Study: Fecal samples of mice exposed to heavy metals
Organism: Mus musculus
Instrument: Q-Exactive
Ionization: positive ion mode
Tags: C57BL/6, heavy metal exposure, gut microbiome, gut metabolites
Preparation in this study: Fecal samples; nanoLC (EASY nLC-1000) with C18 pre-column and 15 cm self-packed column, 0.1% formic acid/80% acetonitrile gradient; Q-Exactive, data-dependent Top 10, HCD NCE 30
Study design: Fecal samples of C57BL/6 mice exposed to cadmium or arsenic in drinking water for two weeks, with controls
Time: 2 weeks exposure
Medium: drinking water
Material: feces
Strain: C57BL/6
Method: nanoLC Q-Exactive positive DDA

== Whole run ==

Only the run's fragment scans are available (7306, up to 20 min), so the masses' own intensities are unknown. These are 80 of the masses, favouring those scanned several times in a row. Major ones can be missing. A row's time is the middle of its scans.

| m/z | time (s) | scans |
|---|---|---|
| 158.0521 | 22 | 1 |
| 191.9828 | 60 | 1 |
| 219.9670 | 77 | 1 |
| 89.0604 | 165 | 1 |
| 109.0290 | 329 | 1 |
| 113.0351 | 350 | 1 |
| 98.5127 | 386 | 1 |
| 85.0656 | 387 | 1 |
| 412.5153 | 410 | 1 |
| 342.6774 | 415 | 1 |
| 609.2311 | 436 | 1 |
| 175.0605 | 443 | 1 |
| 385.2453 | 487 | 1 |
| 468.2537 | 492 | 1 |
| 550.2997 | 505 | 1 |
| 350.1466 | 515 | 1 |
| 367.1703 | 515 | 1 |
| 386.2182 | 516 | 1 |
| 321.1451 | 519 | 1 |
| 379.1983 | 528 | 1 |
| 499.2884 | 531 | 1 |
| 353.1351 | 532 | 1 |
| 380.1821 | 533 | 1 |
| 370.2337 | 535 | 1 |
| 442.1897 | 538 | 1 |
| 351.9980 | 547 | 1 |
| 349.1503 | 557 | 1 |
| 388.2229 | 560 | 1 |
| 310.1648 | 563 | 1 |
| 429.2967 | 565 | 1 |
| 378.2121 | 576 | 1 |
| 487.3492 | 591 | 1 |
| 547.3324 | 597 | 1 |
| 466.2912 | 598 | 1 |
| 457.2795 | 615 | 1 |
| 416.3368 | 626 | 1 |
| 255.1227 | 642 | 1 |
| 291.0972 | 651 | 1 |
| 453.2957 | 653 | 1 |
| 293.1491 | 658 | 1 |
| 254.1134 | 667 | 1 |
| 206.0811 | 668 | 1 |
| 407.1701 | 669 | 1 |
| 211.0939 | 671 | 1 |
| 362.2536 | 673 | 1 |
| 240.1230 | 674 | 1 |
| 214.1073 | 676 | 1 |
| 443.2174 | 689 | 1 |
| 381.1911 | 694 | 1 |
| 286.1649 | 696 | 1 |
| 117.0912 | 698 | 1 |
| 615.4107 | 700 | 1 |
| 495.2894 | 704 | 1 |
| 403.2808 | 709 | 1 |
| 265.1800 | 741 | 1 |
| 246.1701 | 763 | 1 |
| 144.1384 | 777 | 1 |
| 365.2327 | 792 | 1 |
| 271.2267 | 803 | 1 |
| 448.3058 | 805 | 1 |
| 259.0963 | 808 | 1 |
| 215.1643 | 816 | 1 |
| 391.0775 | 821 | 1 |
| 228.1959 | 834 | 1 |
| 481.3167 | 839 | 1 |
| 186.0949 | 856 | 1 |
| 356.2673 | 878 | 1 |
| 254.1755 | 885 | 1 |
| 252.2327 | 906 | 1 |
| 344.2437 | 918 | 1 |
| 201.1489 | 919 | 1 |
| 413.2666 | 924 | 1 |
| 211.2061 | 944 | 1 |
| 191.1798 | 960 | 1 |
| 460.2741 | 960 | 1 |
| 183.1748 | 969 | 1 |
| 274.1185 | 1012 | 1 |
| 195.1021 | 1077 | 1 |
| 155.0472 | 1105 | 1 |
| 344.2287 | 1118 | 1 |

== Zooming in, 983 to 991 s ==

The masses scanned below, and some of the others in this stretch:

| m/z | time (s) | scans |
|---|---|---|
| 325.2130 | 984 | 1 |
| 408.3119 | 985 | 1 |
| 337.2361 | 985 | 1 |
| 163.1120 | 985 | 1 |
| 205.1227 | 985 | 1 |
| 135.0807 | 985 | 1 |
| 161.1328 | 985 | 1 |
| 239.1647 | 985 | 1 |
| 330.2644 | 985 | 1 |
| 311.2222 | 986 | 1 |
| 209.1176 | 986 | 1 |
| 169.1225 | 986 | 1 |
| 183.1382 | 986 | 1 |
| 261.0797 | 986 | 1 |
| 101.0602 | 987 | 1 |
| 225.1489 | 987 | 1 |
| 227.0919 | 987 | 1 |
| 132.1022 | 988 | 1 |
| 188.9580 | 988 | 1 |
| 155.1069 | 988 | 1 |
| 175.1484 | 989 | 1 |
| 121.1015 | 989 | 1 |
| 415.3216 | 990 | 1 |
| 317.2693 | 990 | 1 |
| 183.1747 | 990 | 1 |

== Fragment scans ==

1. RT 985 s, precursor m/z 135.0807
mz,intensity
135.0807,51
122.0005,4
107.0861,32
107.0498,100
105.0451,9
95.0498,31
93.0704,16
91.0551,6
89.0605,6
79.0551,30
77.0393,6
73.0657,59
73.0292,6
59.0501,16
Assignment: Ion formula C9H11O+; adduct and structure open.
Peaks: m/z 59.0501 C3H7O+ (loss of C6H4); m/z 77.0393 C6H5+ (loss of C3H6O); m/z 79.0551 C6H7+ (loss of C3H4O); m/z 91.0551 C7H7+ (loss of C2H4O); m/z 93.0704 C7H9+ (loss of C2H2O); m/z 95.0498 C6H7O+ (loss of C3H4); m/z 107.0498 C7H7O+ (loss of C2H4); m/z 107.0861 C8H11+ (loss of CO); m/z 135.0807 precursor

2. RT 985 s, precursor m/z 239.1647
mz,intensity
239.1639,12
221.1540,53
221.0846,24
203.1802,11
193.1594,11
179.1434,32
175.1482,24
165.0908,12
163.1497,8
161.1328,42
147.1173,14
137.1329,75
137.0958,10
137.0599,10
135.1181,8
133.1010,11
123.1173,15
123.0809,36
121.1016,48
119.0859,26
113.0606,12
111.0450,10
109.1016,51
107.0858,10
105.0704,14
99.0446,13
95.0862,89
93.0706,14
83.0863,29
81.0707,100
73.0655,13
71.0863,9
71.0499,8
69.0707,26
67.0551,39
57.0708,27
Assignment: Ion formula C14H23O3+; adduct and structure open.
Peaks: m/z 57.0708 C4H9+; m/z 67.0551 C5H7+; m/z 69.0707 C5H9+; m/z 71.0499 C4H7O+; m/z 71.0863 C5H11+; m/z 73.0655 C4H9O+; m/z 81.0707 C6H9+; m/z 83.0863 C6H11+; m/z 93.0706 C7H9+; m/z 95.0862 C7H11+; m/z 99.0446 C5H7O2+; m/z 105.0704 C8H9+; m/z 107.0858 C8H11+; m/z 109.1016 C8H13+; m/z 111.0450 C6H7O2+; m/z 113.0606 C6H9O2+; m/z 119.0859 C9H11+; m/z 121.1016 C9H13+; m/z 123.0809 C8H11O+; m/z 123.1173 C9H15+; m/z 133.1010 C10H13+; m/z 135.1181 C10H15+; m/z 137.0599 C8H9O2+; m/z 137.0958 C9H13O+; m/z 137.1329 C10H17+; m/z 147.1173 C11H15+ (loss of C3H8O3); m/z 161.1328 C12H17+ (loss of C2H6O3); m/z 163.1497 C12H19+ (loss of C2H4O3); m/z 165.0908 C10H13O2+ (loss of C4H10O); m/z 175.1482 C13H19+ (loss of CH2O2 + H2O); m/z 179.1434 C12H19O+ (loss of C2H4O2); m/z 193.1594 C13H21O+ (loss of CH2O2); m/z 221.1540 C14H21O2+ (loss of H2O); m/z 239.1639 precursor

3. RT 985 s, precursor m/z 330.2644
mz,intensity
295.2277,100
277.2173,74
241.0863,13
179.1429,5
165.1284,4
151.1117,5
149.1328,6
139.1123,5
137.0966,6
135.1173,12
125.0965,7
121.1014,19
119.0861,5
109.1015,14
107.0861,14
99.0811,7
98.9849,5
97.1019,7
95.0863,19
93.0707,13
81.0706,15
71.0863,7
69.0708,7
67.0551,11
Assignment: [M+NH4]+ of C18H32O4; a weak lead is CCCCCC1OC1CC1OC1CCCCCCCC(=O)O or something close to it.
Peaks: m/z 67.0551 C5H7+; m/z 69.0708 C5H9+; m/z 71.0863 C5H11+; m/z 81.0706 C6H9+; m/z 93.0707 C7H9+; m/z 95.0863 C7H11+; m/z 97.1019 C7H13+; m/z 99.0811 C6H11O+; m/z 107.0861 C8H11+; m/z 109.1015 C8H13+; m/z 119.0861 C9H11+; m/z 121.1014 C9H13+; m/z 125.0965 C8H13O+; m/z 135.1173 C10H15+; m/z 137.0966 C9H13O+; m/z 139.1123 C9H15O+; m/z 149.1328 C11H17+; m/z 151.1117 C10H15O+; m/z 165.1284 C11H17O+; m/z 179.1429 C12H19O+; m/z 277.2173 C18H29O2+ (loss of 2 H2O + NH3); m/z 295.2277 C18H31O3+ (loss of H2O + NH3)
Chance of each structure for C18H32O4 [M+NH4]+: CCCCCC1OC1CC1OC1CCCCCCCC(=O)O 33%; none of these 67%

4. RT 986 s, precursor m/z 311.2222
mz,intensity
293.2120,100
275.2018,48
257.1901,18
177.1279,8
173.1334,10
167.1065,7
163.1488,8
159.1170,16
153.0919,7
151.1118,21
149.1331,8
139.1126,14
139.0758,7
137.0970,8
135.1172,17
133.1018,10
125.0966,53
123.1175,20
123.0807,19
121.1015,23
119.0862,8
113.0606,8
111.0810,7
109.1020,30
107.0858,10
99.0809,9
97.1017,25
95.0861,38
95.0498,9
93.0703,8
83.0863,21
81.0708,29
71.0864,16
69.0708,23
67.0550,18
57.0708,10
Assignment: Ion formula C18H31O4+; adduct and structure open.
Peaks: m/z 57.0708 C4H9+; m/z 67.0550 C5H7+; m/z 69.0708 C5H9+; m/z 71.0864 C5H11+; m/z 81.0708 C6H9+; m/z 83.0863 C6H11+; m/z 93.0703 C7H9+; m/z 95.0498 C6H7O+; m/z 95.0861 C7H11+; m/z 97.1017 C7H13+; m/z 99.0809 C6H11O+; m/z 107.0858 C8H11+; m/z 109.1020 C8H13+; m/z 111.0810 C7H11O+; m/z 113.0606 C6H9O2+; m/z 119.0862 C9H11+; m/z 121.1015 C9H13+; m/z 123.0807 C8H11O+; m/z 123.1175 C9H15+; m/z 125.0966 C8H13O+; m/z 133.1018 C10H13+; m/z 135.1172 C10H15+; m/z 137.0970 C9H13O+; m/z 139.0758 C8H11O2+; m/z 139.1126 C9H15O+; m/z 149.1331 C11H17+; m/z 151.1118 C10H15O+; m/z 153.0919 C9H13O2+; m/z 159.1170 C12H15+; m/z 163.1488 C12H19+; m/z 167.1065 C10H15O2+; m/z 177.1279 C12H17O+; m/z 257.1901 C18H25O+ (loss of 3 H2O); m/z 275.2018 C18H27O2+ (loss of 2 H2O); m/z 293.2120 C18H29O3+ (loss of H2O)

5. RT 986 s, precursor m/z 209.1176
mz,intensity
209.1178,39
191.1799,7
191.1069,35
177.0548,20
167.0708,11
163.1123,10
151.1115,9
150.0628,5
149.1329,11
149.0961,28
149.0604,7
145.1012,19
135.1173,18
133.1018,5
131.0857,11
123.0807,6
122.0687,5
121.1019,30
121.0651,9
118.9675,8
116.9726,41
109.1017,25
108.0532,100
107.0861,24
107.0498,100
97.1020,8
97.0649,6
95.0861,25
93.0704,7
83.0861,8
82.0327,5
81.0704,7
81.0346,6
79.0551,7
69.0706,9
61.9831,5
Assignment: Likely formula C12H16O3 ([M+H]+, ion C12H17O3+).
Peaks: m/z 69.0706 C5H9+; m/z 79.0551 C6H7+; m/z 81.0346 C5H5O+; m/z 81.0704 C6H9+; m/z 83.0861 C6H11+; m/z 93.0704 C7H9+; m/z 95.0861 C7H11+; m/z 97.0649 C6H9O+; m/z 97.1020 C7H13+; m/z 107.0498 C7H7O+; m/z 107.0861 C8H11+; m/z 109.1017 C8H13+; m/z 121.0651 C8H9O+ (loss of C4H8O2); m/z 121.1019 C9H13+ (loss of C3H4O3); m/z 123.0807 C8H11O+ (loss of C4H6O2); m/z 131.0857 C10H11+ (loss of C2H6O3); m/z 133.1018 C10H13+ (loss of C2H4O3); m/z 135.1173 C10H15+ (loss of C2H2O3); m/z 145.1012 C11H13+ (loss of CH2O2 + H2O); m/z 149.0604 C9H9O2+ (loss of C3H8O); m/z 149.0961 C10H13O+ (loss of C2H4O2); m/z 151.1115 C10H15O+ (loss of C2H2O2); m/z 163.1123 C11H15O+ (loss of CH2O2); m/z 167.0708 C9H11O3+ (loss of C3H6); m/z 191.1069 C12H15O2+ (loss of H2O); m/z 209.1178 precursor

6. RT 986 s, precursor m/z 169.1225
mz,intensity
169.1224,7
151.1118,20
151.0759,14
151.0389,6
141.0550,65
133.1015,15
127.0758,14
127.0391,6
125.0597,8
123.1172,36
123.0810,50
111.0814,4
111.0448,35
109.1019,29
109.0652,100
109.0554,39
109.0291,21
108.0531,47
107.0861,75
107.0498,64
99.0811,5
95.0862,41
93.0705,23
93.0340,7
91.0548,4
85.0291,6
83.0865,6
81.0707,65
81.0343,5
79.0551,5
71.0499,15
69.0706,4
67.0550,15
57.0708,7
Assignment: Likely formula C10H16O2 ([M+H]+, ion C10H17O2+).
Peaks: m/z 57.0708 C4H9+; m/z 67.0550 C5H7+; m/z 69.0706 C5H9+; m/z 71.0499 C4H7O+ (loss of C6H10O); m/z 79.0551 C6H7+ (loss of C4H10O2); m/z 81.0343 C5H5O+ (loss of C5H12O); m/z 81.0707 C6H9+ (loss of C4H8O2); m/z 83.0865 C6H11+ (loss of C4H6O2); m/z 85.0291 C4H5O2+ (loss of C6H12); m/z 91.0548 C7H7+; m/z 93.0705 C7H9+ (loss of C3H8O2); m/z 95.0862 C7H11+ (loss of C3H6O2); m/z 99.0811 C6H11O+ (loss of C4H6O); m/z 107.0498 C7H7O+; m/z 107.0861 C8H11+ (loss of C2H6O2); m/z 109.0652 C7H9O+ (loss of C3H8O); m/z 109.1019 C8H13+ (loss of C2H4O2); m/z 111.0448 C6H7O2+ (loss of C4H10); m/z 111.0814 C7H11O+ (loss of C3H6O); m/z 123.0810 C8H11O+ (loss of C2H6O); m/z 123.1172 C9H15+ (loss of CH2O2); m/z 125.0597 C7H9O2+ (loss of C3H8); m/z 127.0758 C7H11O2+ (loss of C3H6); m/z 133.1015 C10H13+ (loss of 2 H2O); m/z 151.1118 C10H15O+ (loss of H2O); m/z 169.1224 precursor
Chance of each structure for C10H16O2 [M+H]+: diosphenol, CC1=C(O)C(=O)C(C(C)C)CC1 11%; Geranic acid, CC(C)=CCCC(C)=CC(=O)O 5%; Massoia lactone, CCCCCC1CC=CC(=O)O1 4%; none of these 80%

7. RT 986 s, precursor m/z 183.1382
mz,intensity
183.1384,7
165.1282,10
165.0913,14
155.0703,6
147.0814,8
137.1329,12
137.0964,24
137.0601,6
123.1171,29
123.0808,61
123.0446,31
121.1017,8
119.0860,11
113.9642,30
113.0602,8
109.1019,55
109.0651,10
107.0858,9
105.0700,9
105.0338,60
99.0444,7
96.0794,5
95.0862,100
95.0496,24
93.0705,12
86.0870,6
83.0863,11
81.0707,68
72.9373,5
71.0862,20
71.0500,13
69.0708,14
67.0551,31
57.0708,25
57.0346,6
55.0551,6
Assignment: Ion formula C11H19O2+; adduct and structure open.
Peaks: m/z 55.0551 C4H7+; m/z 57.0346 C3H5O+; m/z 57.0708 C4H9+; m/z 67.0551 C5H7+; m/z 69.0708 C5H9+; m/z 71.0500 C4H7O+; m/z 71.0862 C5H11+; m/z 81.0707 C6H9+; m/z 83.0863 C6H11+; m/z 93.0705 C7H9+ (loss of C4H10O2); m/z 95.0496 C6H7O+ (loss of C5H12O); m/z 95.0862 C7H11+ (loss of C4H8O2); m/z 99.0444 C5H7O2+ (loss of C6H12); m/z 105.0700 C8H9+; m/z 107.0858 C8H11+ (loss of C3H8O2); m/z 109.0651 C7H9O+ (loss of C4H10O); m/z 109.1019 C8H13+ (loss of C3H6O2); m/z 113.0602 C6H9O2+ (loss of C5H10); m/z 119.0860 C9H11+; m/z 121.1017 C9H13+ (loss of C2H6O2); m/z 123.0808 C8H11O+ (loss of C3H8O); m/z 123.1171 C9H15+ (loss of C2H4O2); m/z 137.0964 C9H13O+ (loss of C2H6O); m/z 137.1329 C10H17+ (loss of CH2O2); m/z 165.1282 C11H17O+ (loss of H2O); m/z 183.1384 precursor

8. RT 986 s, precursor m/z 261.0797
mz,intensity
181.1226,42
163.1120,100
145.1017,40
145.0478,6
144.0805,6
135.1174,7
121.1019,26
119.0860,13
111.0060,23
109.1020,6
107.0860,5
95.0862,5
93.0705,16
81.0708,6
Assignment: Ion formula probably C11H17O5S+.
Peaks: m/z 81.0708 C6H9+; m/z 93.0705 C7H9+; m/z 95.0862 C7H11+; m/z 107.0860 C8H11+; m/z 109.1020 C8H13+; m/z 119.0860 C9H11+; m/z 121.1019 C9H13+; m/z 135.1174 C10H15+; m/z 163.1120 C11H15O+ (loss of H2O4S); m/z 181.1226 C11H17O2+ (loss of SO3)

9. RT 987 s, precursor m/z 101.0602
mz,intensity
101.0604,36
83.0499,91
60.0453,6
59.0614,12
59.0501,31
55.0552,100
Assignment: Ion formula C5H9O2+; adduct and structure open.
Peaks: m/z 55.0552 C4H7+ (loss of CH2O2); m/z 59.0501 C3H7O+ (loss of C2H2O); m/z 83.0499 C5H7O+ (loss of H2O); m/z 101.0604 precursor

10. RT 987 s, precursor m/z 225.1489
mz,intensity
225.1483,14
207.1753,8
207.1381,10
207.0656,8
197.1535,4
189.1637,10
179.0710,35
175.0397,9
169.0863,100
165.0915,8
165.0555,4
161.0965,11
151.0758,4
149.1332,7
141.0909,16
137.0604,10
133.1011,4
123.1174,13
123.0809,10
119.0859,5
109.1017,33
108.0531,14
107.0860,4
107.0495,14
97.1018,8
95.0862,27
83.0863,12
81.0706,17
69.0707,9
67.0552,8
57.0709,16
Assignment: Likely formula C13H20O3 ([M+H]+, ion C13H21O3+).
Peaks: m/z 57.0709 C4H9+; m/z 67.0552 C5H7+; m/z 69.0707 C5H9+; m/z 81.0706 C6H9+; m/z 83.0863 C6H11+; m/z 95.0862 C7H11+; m/z 97.1018 C7H13+; m/z 107.0495 C7H7O+; m/z 107.0860 C8H11+; m/z 109.1017 C8H13+; m/z 119.0859 C9H11+; m/z 123.0809 C8H11O+; m/z 123.1174 C9H15+; m/z 133.1011 C10H13+ (loss of C3H8O3); m/z 137.0604 C8H9O2+ (loss of C5H12O); m/z 141.0909 C8H13O2+ (loss of C5H8O); m/z 149.1332 C11H17+ (loss of C2H4O3); m/z 151.0758 C9H11O2+ (loss of C4H10O); m/z 161.0965 C11H13O+; m/z 165.0915 C10H13O2+ (loss of C3H8O); m/z 169.0863 C9H13O3+ (loss of C4H8); m/z 197.1535 C12H21O2+ (loss of CO); m/z 207.1381 C13H19O2+ (loss of H2O); m/z 225.1483 precursor

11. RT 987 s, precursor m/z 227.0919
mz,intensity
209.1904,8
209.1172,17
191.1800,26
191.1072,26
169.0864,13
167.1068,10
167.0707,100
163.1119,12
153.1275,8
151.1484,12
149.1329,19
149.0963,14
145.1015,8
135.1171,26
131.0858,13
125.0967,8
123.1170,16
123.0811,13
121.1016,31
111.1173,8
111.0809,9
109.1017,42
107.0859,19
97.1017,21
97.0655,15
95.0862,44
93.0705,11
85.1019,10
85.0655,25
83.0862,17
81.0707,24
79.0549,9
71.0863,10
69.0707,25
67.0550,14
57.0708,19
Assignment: Likely formula C11H14O5 ([M+H]+, ion C11H15O5+).
Peaks: m/z 57.0708 C4H9+; m/z 67.0550 C5H7+; m/z 69.0707 C5H9+; m/z 71.0863 C5H11+; m/z 79.0549 C6H7+; m/z 81.0707 C6H9+; m/z 83.0862 C6H11+; m/z 85.0655 C5H9O+; m/z 93.0705 C7H9+; m/z 95.0862 C7H11+; m/z 97.0655 C6H9O+; m/z 97.1017 C7H13+; m/z 107.0859 C8H11+; m/z 109.1017 C8H13+; m/z 111.0809 C7H11O+; m/z 111.1173 C8H15+; m/z 121.1016 C9H13+; m/z 123.0811 C8H11O+; m/z 125.0967 C8H13O+; m/z 131.0858 C10H11+ (loss of CH4O5); m/z 149.0963 C10H13O+ (loss of CH2O4); m/z 167.0707 C9H11O3+ (loss of C2H4O2); m/z 169.0864 C9H13O3+ (loss of C2H2O2)

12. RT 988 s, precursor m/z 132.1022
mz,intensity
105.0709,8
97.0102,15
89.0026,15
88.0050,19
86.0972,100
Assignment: Likely formula C6H13NO2 ([M+H]+, ion C6H14NO2+).
Peaks: m/z 86.0972 C5H12N+ (loss of CH2O2)
Chance of each structure for C6H13NO2 [M+H]+: Leucine, CC(C)CC(N)C(=O)O 13%; Isoleucine, CCC(C)C(N)C(=O)O 6%; Norleucine, CCCCC(N)C(=O)O 4%; none of these 77%

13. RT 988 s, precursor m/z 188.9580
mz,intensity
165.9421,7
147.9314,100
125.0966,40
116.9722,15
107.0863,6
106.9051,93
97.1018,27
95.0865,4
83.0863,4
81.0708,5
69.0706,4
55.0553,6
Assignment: Reads as inorganic or metal-containing ion.

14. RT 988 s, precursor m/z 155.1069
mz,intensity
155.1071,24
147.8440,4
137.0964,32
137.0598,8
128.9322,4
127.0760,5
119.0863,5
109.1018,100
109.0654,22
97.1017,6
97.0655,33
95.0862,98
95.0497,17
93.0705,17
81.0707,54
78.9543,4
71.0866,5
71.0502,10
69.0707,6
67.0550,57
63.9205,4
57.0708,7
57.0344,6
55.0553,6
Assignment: Likely formula C9H14O2 ([M+H]+, ion C9H15O2+).
Peaks: m/z 55.0553 C4H7+; m/z 57.0344 C3H5O+ (loss of C6H10O); m/z 57.0708 C4H9+ (loss of C5H6O2); m/z 67.0550 C5H7+ (loss of C4H8O2); m/z 69.0707 C5H9+ (loss of C4H6O2); m/z 71.0502 C4H7O+ (loss of C5H8O); m/z 71.0866 C5H11+ (loss of C4H4O2); m/z 81.0707 C6H9+ (loss of C3H6O2); m/z 93.0705 C7H9+ (loss of C2H6O2); m/z 95.0497 C6H7O+ (loss of C3H8O); m/z 95.0862 C7H11+ (loss of C2H4O2); m/z 97.0655 C6H9O+ (loss of C3H6O); m/z 97.1017 C7H13+ (loss of C2H2O2); m/z 109.0654 C7H9O+ (loss of C2H6O); m/z 109.1018 C8H13+ (loss of CH2O2); m/z 119.0863 C9H11+ (loss of 2 H2O); m/z 127.0760 C7H11O2+ (loss of C2H4); m/z 137.0964 C9H13O+ (loss of H2O); m/z 155.1071 precursor
Chance of each structure for C9H14O2 [M+H]+: 5-pent-1-enyloxolan-2-one, CCCC=CC1CCC(=O)O1 21%; none of these 79%

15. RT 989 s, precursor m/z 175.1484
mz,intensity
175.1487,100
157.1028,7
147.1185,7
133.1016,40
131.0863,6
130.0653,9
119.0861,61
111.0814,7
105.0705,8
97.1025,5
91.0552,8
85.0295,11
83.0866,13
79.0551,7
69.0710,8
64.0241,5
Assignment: Ion formula C13H19+; adduct and structure open.
Peaks: m/z 69.0710 C5H9+; m/z 79.0551 C6H7+ (loss of C7H12); m/z 83.0866 C6H11+ (loss of C7H8); m/z 91.0552 C7H7+ (loss of C6H12); m/z 97.1025 C7H13+ (loss of C6H6); m/z 105.0705 C8H9+ (loss of C5H10); m/z 119.0861 C9H11+ (loss of C4H8); m/z 131.0863 C10H11+ (loss of C3H8); m/z 133.1016 C10H13+ (loss of C3H6); m/z 175.1487 precursor

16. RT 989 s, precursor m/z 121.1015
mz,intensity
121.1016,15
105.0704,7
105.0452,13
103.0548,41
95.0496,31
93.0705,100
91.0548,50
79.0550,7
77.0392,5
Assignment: Ion formula C9H13+; adduct and structure open.
Peaks: m/z 77.0392 C6H5+ (loss of C3H8); m/z 79.0550 C6H7+ (loss of C3H6); m/z 91.0548 C7H7+ (loss of C2H6); m/z 93.0705 C7H9+ (loss of C2H4); m/z 105.0704 C8H9+ (loss of CH4); m/z 121.1016 precursor
Chance of each structure for C9H14O [M+H-H2O]+: 2-methylocta-3,5,7-trien-2-ol, C=CC=CC=CC(C)(C)O 6%; nona-3,5,7-trien-2-ol, CC=CC=CC=CC(C)O 6%; 2,6-dimethylhept-5-en-3-yn-2-ol, CC(C)=CC#CC(C)(C)O 4%; none of these 84%

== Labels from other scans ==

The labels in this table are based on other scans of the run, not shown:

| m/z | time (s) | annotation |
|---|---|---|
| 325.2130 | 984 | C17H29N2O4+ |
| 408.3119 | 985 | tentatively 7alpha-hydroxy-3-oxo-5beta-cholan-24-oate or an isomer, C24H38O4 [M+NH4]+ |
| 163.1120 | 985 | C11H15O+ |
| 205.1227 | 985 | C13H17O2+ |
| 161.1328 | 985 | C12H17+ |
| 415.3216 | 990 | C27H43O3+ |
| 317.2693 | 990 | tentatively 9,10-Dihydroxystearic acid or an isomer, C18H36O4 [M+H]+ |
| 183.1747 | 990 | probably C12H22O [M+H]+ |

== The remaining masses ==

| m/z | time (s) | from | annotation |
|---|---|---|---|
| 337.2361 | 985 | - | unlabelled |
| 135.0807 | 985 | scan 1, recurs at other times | C9H11O+ (perhaps background, or a peak's tail) |
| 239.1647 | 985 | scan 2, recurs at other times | C14H23O3+ (perhaps background, or a peak's tail) |
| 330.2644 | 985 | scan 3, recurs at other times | tentatively CCCCCC1OC1CC1OC1CCCCCCCC(=O)O or an isomer, C18H32O4 [M+NH4]+ (perhaps background, or a peak's tail) |
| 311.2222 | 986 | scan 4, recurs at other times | C18H31O4+ (perhaps background, or a peak's tail) |
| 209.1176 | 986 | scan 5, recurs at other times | probably C12H16O3 [M+H]+ (perhaps background, or a peak's tail) |
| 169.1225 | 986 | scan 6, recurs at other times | probably C10H16O2 [M+H]+ (perhaps background, or a peak's tail) |
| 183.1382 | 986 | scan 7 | C11H19O2+ |
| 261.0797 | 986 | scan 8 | tentatively C11H17O5S+ |
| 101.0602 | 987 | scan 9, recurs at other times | C5H9O2+ (perhaps background, or a peak's tail) |
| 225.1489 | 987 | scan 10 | probably C13H20O3 [M+H]+ |
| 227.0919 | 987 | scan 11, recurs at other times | probably C11H14O5 [M+H]+ (perhaps background, or a peak's tail) |
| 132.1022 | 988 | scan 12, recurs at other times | probably C6H13NO2 [M+H]+ (perhaps background, or a peak's tail) |
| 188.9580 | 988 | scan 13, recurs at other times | probably an inorganic or metal-containing ion (perhaps background, or a peak's tail) |
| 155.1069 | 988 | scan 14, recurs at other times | probably C9H14O2 [M+H]+ (perhaps background, or a peak's tail) |
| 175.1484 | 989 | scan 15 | C13H19+ |
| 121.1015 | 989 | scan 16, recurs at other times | C9H13+ (perhaps background, or a peak's tail) |